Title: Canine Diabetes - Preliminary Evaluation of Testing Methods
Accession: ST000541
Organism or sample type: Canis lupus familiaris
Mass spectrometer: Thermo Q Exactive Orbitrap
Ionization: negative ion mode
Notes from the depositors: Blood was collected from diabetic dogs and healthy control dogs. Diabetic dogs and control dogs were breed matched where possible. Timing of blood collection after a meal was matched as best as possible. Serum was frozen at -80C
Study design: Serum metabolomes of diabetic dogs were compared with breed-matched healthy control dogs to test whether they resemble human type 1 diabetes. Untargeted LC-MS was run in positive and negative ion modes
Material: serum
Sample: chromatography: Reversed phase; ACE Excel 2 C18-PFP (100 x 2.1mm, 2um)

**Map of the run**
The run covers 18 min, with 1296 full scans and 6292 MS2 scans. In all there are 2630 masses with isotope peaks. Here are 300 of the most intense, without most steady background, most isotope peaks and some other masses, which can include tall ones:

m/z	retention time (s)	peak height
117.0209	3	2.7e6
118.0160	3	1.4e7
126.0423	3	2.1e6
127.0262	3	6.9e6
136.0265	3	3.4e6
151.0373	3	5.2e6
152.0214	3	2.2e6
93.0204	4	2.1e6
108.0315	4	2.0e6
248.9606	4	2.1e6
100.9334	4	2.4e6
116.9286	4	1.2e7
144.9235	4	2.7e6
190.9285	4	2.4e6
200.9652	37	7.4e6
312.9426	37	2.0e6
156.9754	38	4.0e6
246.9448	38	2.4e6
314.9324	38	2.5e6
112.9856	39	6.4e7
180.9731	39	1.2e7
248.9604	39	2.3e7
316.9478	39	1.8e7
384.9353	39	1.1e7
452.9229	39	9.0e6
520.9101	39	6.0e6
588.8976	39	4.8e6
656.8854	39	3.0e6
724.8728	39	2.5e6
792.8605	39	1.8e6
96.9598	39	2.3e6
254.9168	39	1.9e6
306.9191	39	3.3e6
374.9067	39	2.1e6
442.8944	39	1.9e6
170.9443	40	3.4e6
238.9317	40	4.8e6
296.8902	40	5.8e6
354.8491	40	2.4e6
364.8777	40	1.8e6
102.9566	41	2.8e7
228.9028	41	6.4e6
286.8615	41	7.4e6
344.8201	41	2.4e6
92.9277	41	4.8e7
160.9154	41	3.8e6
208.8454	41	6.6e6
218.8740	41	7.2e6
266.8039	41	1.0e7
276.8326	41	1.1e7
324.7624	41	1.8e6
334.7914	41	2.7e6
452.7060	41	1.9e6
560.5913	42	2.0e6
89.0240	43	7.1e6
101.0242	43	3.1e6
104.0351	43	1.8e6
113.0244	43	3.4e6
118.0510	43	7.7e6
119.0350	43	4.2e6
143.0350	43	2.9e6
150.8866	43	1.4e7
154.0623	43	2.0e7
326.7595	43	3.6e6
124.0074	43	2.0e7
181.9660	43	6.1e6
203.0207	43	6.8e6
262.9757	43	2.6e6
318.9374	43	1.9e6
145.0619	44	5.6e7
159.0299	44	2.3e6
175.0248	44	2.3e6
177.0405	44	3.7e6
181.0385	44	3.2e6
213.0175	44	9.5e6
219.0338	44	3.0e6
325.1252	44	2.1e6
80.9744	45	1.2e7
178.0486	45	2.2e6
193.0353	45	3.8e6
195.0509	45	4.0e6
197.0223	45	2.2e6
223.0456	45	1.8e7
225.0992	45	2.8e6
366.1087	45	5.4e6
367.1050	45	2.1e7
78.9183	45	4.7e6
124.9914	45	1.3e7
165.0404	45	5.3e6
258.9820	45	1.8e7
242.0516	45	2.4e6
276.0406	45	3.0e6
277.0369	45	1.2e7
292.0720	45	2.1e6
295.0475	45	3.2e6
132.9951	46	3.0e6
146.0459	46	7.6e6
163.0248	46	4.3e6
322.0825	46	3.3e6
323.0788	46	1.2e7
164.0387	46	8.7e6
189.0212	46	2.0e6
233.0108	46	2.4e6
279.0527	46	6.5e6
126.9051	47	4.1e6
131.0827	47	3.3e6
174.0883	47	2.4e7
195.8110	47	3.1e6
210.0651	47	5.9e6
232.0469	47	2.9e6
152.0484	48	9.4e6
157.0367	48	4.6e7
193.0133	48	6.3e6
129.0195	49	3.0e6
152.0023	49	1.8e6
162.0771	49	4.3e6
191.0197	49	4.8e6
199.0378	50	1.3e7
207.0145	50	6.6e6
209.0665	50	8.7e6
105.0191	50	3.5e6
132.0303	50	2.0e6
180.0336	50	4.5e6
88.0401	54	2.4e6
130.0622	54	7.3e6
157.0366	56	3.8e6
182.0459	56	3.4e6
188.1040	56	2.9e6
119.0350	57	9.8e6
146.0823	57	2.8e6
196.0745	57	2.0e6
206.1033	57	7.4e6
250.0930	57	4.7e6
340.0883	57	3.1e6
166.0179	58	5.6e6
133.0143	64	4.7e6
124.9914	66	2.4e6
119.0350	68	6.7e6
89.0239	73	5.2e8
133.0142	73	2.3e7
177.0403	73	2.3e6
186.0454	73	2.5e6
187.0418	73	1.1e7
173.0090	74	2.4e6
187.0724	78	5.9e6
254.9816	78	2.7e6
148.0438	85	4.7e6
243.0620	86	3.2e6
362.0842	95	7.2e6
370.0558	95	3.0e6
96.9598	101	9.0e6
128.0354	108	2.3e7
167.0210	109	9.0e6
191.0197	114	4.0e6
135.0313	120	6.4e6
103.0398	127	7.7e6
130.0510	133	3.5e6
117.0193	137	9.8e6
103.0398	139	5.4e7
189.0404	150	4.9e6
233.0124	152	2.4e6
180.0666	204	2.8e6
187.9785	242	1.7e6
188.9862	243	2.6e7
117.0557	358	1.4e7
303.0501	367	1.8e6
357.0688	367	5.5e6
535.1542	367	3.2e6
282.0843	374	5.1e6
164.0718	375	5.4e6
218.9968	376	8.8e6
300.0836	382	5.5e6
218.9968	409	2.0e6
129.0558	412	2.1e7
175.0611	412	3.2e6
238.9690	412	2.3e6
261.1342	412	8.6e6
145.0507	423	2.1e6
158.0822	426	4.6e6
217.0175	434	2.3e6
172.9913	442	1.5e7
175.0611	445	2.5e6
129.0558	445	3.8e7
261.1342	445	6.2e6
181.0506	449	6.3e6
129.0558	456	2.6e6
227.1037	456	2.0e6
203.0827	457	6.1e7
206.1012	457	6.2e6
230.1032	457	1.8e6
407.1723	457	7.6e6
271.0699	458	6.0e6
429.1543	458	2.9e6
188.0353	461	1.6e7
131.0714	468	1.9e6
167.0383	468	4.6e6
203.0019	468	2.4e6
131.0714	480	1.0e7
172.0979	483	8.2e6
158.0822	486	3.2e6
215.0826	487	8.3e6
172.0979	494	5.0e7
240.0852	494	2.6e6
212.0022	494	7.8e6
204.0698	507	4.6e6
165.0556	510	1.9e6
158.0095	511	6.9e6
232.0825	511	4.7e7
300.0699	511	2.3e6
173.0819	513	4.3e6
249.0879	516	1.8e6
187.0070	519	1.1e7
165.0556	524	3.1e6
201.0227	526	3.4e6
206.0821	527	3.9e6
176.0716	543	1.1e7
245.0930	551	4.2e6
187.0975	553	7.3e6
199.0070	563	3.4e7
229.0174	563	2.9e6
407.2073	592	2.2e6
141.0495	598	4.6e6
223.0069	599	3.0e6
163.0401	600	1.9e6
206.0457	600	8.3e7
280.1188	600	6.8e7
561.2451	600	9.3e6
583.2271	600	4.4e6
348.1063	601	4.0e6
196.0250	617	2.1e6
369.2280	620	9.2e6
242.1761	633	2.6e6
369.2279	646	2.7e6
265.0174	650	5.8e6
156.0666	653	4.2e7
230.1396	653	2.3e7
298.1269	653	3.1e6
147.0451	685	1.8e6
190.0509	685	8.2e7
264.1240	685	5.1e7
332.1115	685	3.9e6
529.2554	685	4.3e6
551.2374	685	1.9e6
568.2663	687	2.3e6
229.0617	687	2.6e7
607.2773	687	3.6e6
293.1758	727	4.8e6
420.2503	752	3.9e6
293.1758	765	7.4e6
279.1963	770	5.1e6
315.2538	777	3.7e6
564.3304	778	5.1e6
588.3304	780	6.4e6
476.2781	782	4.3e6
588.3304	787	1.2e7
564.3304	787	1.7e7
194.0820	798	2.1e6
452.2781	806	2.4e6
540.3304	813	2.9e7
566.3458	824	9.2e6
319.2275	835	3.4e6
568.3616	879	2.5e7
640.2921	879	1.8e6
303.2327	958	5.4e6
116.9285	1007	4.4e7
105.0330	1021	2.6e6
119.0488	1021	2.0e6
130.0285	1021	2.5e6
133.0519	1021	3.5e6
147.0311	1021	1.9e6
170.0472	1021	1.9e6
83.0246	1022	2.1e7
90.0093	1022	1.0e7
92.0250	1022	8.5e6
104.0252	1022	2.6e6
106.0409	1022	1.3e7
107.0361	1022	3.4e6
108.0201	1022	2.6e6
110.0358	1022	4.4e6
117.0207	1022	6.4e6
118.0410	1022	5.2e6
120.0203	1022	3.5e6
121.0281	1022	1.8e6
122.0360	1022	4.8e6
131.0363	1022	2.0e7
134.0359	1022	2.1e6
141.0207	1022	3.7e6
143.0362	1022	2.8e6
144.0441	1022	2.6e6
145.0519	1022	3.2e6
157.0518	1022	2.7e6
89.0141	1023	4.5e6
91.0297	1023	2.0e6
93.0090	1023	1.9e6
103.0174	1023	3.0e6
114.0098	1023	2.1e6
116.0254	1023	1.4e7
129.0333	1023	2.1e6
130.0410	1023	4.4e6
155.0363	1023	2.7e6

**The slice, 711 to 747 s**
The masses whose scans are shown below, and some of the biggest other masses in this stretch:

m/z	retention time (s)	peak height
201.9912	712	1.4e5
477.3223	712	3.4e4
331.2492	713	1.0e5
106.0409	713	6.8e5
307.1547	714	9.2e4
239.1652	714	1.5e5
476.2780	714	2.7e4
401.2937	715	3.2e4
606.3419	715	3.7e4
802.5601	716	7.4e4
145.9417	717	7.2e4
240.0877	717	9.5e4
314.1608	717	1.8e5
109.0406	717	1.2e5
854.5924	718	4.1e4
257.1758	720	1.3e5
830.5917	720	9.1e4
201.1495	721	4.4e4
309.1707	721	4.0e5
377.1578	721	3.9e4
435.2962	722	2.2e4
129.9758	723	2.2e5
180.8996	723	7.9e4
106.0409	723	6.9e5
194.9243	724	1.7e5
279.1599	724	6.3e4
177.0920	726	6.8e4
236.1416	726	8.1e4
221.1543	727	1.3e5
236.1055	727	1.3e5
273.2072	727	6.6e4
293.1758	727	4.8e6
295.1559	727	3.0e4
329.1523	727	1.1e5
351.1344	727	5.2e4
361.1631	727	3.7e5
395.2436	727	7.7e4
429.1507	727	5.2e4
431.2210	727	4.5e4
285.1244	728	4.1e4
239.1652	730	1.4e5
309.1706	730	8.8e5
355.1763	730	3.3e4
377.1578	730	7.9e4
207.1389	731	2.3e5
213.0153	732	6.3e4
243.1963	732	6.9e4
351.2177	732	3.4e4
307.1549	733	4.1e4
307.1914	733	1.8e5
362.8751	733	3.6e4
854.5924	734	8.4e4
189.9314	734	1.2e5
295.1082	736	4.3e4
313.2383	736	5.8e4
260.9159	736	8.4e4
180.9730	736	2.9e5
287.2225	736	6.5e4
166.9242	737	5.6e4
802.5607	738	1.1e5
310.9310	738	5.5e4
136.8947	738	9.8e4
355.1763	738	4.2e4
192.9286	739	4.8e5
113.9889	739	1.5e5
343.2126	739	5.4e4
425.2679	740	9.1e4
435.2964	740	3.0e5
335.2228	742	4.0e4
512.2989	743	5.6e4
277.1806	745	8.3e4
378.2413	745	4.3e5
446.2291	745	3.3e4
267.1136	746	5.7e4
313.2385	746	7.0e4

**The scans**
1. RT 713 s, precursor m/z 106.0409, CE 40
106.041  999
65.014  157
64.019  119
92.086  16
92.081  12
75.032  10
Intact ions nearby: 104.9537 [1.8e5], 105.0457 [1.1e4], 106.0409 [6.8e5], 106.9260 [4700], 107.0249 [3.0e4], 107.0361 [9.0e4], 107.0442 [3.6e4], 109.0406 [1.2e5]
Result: Likely formula C5H5N3 ([M-H]-, ion C5H4N3-).
Chance of each structure for C5H5N3 [M-H]-: 0.06 2-(1-aminoethylidene)propanedinitrile, CC(N)=C(C#N)C#N; 0.05 CC(CC#N)=NC#N (in silico); 0.89 none of these
Peaks: 106.041 = C5H4N3- (precursor); 65.014 = C3HN2- loss of C2H3N; 64.019 = C4H2N- loss of CH2N2

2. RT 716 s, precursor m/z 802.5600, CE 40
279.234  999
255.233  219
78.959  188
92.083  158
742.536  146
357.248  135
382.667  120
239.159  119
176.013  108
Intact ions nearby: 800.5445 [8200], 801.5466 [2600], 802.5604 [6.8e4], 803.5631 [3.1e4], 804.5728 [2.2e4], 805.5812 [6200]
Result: phosphatidylcholine; PC 16:0_18:2; C42H80NO8P; [M+HCOO]-.
Peaks: 279.234 = C18H31O2-; 255.233 = C16H31O2-; 78.959 = O3P-

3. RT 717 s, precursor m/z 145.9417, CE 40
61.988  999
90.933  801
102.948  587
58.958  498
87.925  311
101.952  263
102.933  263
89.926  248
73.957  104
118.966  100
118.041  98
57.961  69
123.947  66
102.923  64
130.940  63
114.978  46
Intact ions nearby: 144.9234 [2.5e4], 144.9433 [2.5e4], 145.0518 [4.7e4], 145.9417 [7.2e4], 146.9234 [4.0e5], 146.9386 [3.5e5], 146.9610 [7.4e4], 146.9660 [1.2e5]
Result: Likely inorganic or metal-containing ion.

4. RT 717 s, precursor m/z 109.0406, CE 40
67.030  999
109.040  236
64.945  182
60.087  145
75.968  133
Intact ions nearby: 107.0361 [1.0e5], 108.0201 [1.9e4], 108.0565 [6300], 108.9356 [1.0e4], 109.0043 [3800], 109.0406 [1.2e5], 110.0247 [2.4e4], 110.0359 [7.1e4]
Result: Likely formula C5H6N2O ([M-H]-, ion C5H5N2O-).
Chance of each structure for C5H6N2O [M-H]-: 0.36 1-Acetylimidazole, CC(=O)n1ccnc1; 0.64 none of these
Peaks: 109.040 = C5H5N2O- (precursor); 67.030 = C3H3N2- loss of C2H2O

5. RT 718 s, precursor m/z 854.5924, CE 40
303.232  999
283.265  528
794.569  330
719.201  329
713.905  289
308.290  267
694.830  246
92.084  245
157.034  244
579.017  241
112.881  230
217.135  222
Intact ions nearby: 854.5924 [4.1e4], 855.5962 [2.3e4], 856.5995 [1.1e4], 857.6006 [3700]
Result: Lipid: PC 18:0_20:4 (C46H84NO8P, [M+HCOO]-).
Peaks: 794.569 = C45H81NO8P- loss of C2H4O2; 283.265 = C18H35O2-

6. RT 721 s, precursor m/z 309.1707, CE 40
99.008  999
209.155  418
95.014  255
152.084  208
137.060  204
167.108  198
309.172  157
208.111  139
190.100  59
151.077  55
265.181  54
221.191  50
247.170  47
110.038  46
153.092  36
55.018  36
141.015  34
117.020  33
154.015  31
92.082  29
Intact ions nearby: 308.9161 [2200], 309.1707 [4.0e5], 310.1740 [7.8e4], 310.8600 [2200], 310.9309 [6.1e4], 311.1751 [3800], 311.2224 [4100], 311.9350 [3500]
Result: Ion formula C17H25O5-; adduct and structure open.
Peaks: 309.172 = C17H25O5- (precursor); 265.181 = C16H25O3- loss of CO2; 247.170 = C16H23O2- loss of CH2O3; 221.191 = C15H25O- loss of C2O4; 209.155 = C13H21O2- loss of C4H4O3; 208.111 = C12H16O3-•; 167.108 = C10H15O2- loss of C7H10O3; 152.084 = C9H12O2-•; 151.077 = C9H11O2- loss of C8H14O3; 137.060 = C8H9O2- loss of C9H16O3; 99.008 = C4H3O3-; 95.014 = C5H3O2-

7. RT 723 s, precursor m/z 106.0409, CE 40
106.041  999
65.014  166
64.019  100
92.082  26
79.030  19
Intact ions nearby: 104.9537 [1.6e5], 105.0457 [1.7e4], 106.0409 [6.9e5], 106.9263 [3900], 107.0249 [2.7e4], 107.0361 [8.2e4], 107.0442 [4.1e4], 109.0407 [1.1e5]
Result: Likely formula C5H5N3 ([M-H]-, ion C5H4N3-).
Chance of each structure for C5H5N3 [M-H]-: 0.06 2-(1-aminoethylidene)propanedinitrile, CC(N)=C(C#N)C#N; 0.05 CC(CC#N)=NC#N (in silico); 0.89 none of these
Peaks: 106.041 = C5H4N3- (precursor); 79.030 = C4H3N2- loss of HCN; 65.014 = C3HN2- loss of C2H3N; 64.019 = C4H2N- loss of CH2N2

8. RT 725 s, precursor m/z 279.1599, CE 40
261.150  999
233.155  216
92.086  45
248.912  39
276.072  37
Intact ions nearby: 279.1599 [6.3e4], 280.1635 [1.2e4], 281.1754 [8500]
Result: Ion formula C16H23O4-; adduct and structure open.
Peaks: 261.150 = C16H21O3- loss of H2O; 233.155 = C15H21O2- loss of CH2O2

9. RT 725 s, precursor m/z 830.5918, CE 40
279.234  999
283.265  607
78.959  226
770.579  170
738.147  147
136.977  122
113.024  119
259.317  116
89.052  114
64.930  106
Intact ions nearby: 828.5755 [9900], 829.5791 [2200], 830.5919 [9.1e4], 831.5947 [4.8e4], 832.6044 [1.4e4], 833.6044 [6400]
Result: Likely formula C44H84NO8P ([M+HCOO]-, ion C45H85NO10P-).
Peaks: 283.265 = C18H35O2-; 279.234 = C18H31O2-; 113.024 = C5H5O3-; 78.959 = O3P-

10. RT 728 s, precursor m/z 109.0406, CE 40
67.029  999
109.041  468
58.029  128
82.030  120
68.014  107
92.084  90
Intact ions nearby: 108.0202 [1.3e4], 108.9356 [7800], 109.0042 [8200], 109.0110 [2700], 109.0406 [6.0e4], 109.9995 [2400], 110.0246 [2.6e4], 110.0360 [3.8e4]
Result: Likely formula C5H6N2O ([M-H]-, ion C5H5N2O-).
Chance of each structure for C5H6N2O [M-H]-: 0.30 N-[(Z)-2-cyanoethenyl]acetamide, CC(=O)NC=CC#N; 0.12 N-(1-cyanoethenyl)acetamide, C=C(C#N)NC(C)=O; 0.04 1-Acetylimidazole, CC(=O)n1ccnc1; 0.54 none of these
Peaks: 109.041 = C5H5N2O- (precursor); 82.030 = C4H4NO- loss of HCN; 68.014 = C3H2NO- loss of C2H3N; 67.029 = C3H3N2- loss of C2H2O

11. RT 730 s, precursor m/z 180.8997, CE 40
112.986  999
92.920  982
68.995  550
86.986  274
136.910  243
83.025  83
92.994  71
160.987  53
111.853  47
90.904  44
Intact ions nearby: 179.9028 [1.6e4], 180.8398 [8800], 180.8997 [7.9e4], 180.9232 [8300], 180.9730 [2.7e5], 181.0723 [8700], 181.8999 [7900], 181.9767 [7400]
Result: Likely inorganic or metal-containing ion. The spectrum may be mixed.

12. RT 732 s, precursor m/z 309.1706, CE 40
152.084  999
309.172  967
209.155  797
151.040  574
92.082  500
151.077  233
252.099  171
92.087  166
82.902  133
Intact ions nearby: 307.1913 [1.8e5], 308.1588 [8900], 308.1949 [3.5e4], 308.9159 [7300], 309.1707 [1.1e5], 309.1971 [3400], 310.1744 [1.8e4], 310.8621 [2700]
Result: Ion formula C17H25O5-; adduct and structure open.
Peaks: 309.172 = C17H25O5- (precursor); 209.155 = C13H21O2- loss of C4H4O3; 152.084 = C9H12O2-•; 151.077 = C9H11O2- loss of C8H14O3; 151.040 = C8H7O3- loss of C9H18O2

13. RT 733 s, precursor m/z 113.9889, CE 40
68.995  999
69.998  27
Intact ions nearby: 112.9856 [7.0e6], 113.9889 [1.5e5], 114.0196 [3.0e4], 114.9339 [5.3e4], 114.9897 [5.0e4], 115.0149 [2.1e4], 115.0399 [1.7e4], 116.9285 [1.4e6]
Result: [M-H]- of C2HF3O2, probably Trifluoroacetic acid, O=C(O)C(F)(F)F. The selected precursor is its M+1 isotope peak.

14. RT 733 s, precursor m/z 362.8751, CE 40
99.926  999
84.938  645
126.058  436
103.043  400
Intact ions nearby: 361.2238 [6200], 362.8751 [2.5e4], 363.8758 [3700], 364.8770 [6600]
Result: Likely inorganic or metal-containing ion. A better scan would help confirm this.

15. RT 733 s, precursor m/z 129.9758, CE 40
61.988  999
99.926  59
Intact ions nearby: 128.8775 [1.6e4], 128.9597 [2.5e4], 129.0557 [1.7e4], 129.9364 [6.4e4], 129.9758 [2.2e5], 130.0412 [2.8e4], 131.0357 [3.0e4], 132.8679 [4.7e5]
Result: Likely inorganic or metal-containing ion. A better scan would help confirm this.

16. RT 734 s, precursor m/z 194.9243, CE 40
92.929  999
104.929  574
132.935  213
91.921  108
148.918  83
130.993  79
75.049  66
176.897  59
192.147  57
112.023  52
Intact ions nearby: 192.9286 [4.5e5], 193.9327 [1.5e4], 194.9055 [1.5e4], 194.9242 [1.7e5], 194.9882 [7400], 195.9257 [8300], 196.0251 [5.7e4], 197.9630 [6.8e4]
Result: Likely inorganic or metal-containing ion.

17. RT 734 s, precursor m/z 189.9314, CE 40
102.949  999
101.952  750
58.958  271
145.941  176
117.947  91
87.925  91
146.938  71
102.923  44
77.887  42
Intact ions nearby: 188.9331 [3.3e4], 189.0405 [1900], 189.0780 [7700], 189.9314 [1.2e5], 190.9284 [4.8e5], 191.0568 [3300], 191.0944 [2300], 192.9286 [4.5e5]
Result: Likely inorganic or metal-containing ion.

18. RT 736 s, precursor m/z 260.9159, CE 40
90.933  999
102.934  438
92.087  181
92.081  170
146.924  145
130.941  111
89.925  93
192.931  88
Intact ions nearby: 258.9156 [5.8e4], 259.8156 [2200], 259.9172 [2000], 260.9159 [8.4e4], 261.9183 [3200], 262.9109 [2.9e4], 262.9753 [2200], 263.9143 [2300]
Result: Likely inorganic or metal-containing ion.

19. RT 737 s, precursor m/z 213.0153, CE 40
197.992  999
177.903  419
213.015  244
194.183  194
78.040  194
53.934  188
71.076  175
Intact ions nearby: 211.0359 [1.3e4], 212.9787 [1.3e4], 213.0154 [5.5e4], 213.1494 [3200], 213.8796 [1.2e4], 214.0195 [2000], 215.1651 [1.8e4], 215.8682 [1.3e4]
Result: Best ion formula, uncertain: C7H5N2O6-. A better scan would help confirm this.

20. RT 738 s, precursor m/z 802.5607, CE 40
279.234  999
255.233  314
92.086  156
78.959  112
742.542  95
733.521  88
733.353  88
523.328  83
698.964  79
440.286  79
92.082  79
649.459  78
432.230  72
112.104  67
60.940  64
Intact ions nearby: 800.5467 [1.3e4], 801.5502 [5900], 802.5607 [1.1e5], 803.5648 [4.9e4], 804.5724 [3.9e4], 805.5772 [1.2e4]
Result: Lipid: PC 16:0_18:2 (C42H80NO8P, [M+HCOO]-). Chain lengths come from the fragments; sn-positions and double-bond positions are open.
Peaks: 432.230 = C24H35NO4P-; 255.233 = C16H31O2-; 78.959 = O3P-

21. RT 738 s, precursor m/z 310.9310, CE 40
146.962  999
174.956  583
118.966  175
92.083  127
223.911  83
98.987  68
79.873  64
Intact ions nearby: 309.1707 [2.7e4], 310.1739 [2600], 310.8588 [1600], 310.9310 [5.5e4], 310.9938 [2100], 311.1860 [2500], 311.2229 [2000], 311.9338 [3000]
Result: Likely inorganic or metal-containing ion.

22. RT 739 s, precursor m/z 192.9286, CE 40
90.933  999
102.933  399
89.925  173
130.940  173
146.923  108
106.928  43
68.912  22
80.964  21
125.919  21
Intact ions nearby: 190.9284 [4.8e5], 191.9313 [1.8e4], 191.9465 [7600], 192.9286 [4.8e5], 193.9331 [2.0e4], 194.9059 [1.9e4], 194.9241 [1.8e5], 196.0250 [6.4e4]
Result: Likely inorganic or metal-containing ion.

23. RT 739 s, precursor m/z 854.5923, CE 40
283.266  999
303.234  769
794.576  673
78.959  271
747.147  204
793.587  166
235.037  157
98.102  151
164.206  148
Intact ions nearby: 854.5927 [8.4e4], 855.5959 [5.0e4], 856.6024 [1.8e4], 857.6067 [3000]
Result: Ion formula C47H85NO10P-; adduct and structure open.

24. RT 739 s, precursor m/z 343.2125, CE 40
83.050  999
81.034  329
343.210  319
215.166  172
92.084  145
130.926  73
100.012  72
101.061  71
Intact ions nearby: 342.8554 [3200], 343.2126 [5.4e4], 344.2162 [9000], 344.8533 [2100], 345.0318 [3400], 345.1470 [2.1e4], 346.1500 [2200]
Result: Likely formula C18H32O6 ([M-H]-, ion C18H31O6-).
Chance of each structure for C18H32O6 [M-H]-: 0.16 O=C(O)CCCCCCCCCCCOC(=O)CCCCC(=O)O (in silico); 0.84 none of these
Peaks: 343.210 = C18H31O6- (precursor); 215.166 = C12H23O3- loss of C6H8O3; 101.061 = C5H9O2-; 83.050 = C5H7O-; 81.034 = C5H5O-

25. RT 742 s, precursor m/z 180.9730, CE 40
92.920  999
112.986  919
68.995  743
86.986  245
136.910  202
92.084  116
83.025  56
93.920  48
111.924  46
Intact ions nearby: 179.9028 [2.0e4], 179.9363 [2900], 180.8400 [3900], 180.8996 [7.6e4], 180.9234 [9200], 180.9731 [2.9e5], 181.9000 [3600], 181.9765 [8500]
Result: Ion formula C3HF3NaO4-; adduct and structure open. This ion alone may not settle the call.
Peaks: 112.986 = C2F3O2- loss of CHNaO2; 86.986 = CHFNaO2- loss of C2F2O2; 68.995 = CF3- loss of C2HNaO4

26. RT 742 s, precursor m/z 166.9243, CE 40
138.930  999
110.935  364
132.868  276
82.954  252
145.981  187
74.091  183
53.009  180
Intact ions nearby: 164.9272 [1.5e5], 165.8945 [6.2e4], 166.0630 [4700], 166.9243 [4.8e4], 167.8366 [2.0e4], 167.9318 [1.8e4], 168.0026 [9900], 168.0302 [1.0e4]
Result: Likely inorganic or metal-containing ion.

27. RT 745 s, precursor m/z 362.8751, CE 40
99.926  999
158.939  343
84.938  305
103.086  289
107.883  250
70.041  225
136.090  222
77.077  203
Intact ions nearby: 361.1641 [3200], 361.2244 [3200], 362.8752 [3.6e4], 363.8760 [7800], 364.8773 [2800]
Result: Likely inorganic or metal-containing ion. A better scan would help confirm this.

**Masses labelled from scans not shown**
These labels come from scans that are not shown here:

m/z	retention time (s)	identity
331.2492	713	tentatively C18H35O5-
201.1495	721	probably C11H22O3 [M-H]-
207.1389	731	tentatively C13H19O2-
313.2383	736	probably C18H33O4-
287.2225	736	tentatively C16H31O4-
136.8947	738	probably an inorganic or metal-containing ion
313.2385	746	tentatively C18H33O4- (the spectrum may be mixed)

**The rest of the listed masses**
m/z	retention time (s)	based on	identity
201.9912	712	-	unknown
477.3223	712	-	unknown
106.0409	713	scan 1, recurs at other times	probably C5H5N3 [M-H]- (perhaps background, or a peak's tail)
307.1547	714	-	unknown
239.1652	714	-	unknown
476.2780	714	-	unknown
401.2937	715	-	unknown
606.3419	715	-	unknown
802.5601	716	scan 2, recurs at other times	PC 16:0_18:2, C42H80NO8P [M+HCOO]- (perhaps background, or a peak's tail)
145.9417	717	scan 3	probably an inorganic or metal-containing ion
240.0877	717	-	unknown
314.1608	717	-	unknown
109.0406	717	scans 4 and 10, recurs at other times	probably C5H6N2O [M-H]- (perhaps background, or a peak's tail)
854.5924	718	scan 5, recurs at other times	PC 18:0_20:4, C46H84NO8P [M+HCOO]- (perhaps background, or a peak's tail)
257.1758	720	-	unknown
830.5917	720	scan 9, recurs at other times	probably C44H84NO8P [M+HCOO]- (perhaps background, or a peak's tail)
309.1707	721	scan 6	C17H25O5-
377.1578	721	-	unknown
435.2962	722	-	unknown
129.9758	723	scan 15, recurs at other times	probably an inorganic or metal-containing ion (perhaps background, or a peak's tail)
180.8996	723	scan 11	probably an inorganic or metal-containing ion
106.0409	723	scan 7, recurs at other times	probably C5H5N3 [M-H]- (perhaps background, or a peak's tail)
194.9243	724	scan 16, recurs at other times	probably an inorganic or metal-containing ion (perhaps background, or a peak's tail)
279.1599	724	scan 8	C16H23O4-
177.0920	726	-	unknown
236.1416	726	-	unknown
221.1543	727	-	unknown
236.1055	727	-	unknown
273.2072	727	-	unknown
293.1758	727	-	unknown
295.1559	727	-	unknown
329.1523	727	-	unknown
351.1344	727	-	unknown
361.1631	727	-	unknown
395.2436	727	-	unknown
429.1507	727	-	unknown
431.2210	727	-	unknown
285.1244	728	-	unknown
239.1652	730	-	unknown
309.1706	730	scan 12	C17H25O5-, which with 355.1763 and 377.1578 fits [M-H]- of C17H26O5
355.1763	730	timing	probably [M+HCOO]- of the molecule that gives 309.1706 (C17H26O5)
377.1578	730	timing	probably [M-H+HCOONa]- of the molecule that gives 309.1706 (C17H26O5)
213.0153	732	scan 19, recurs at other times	tentatively C7H5N2O6- (perhaps background, or a peak's tail)
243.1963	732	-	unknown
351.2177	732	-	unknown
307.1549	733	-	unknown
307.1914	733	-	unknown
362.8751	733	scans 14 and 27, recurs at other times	probably an inorganic or metal-containing ion (perhaps background, or a peak's tail)
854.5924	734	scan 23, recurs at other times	probably C47H85NO10P- (perhaps background, or a peak's tail)
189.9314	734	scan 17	probably an inorganic or metal-containing ion
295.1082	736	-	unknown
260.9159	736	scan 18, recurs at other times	probably an inorganic or metal-containing ion (perhaps background, or a peak's tail)
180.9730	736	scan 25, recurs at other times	probably C3HF3NaO4- (perhaps background, or a peak's tail)
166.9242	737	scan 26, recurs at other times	probably an inorganic or metal-containing ion (perhaps background, or a peak's tail)
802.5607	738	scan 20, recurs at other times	PC 16:0_18:2, C42H80NO8P [M+HCOO]- (perhaps background, or a peak's tail)
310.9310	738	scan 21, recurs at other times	probably an inorganic or metal-containing ion (perhaps background, or a peak's tail)
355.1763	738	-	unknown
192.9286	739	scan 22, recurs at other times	probably an inorganic or metal-containing ion (perhaps background, or a peak's tail)
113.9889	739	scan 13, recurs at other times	perhaps an isotope peak of C2F3O2- (perhaps background, or a peak's tail)
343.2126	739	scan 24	probably C18H32O6 [M-H]-
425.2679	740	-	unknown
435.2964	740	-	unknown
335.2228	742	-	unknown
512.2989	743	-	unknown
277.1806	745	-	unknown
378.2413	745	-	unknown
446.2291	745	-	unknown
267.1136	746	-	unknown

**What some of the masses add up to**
- At 730 s, 3 masses probably come from one molecule, C17H26O5: 309.1706 [M-H]-, 355.1763 [M+HCOO]- and 377.1578 [M-H+HCOONa]-.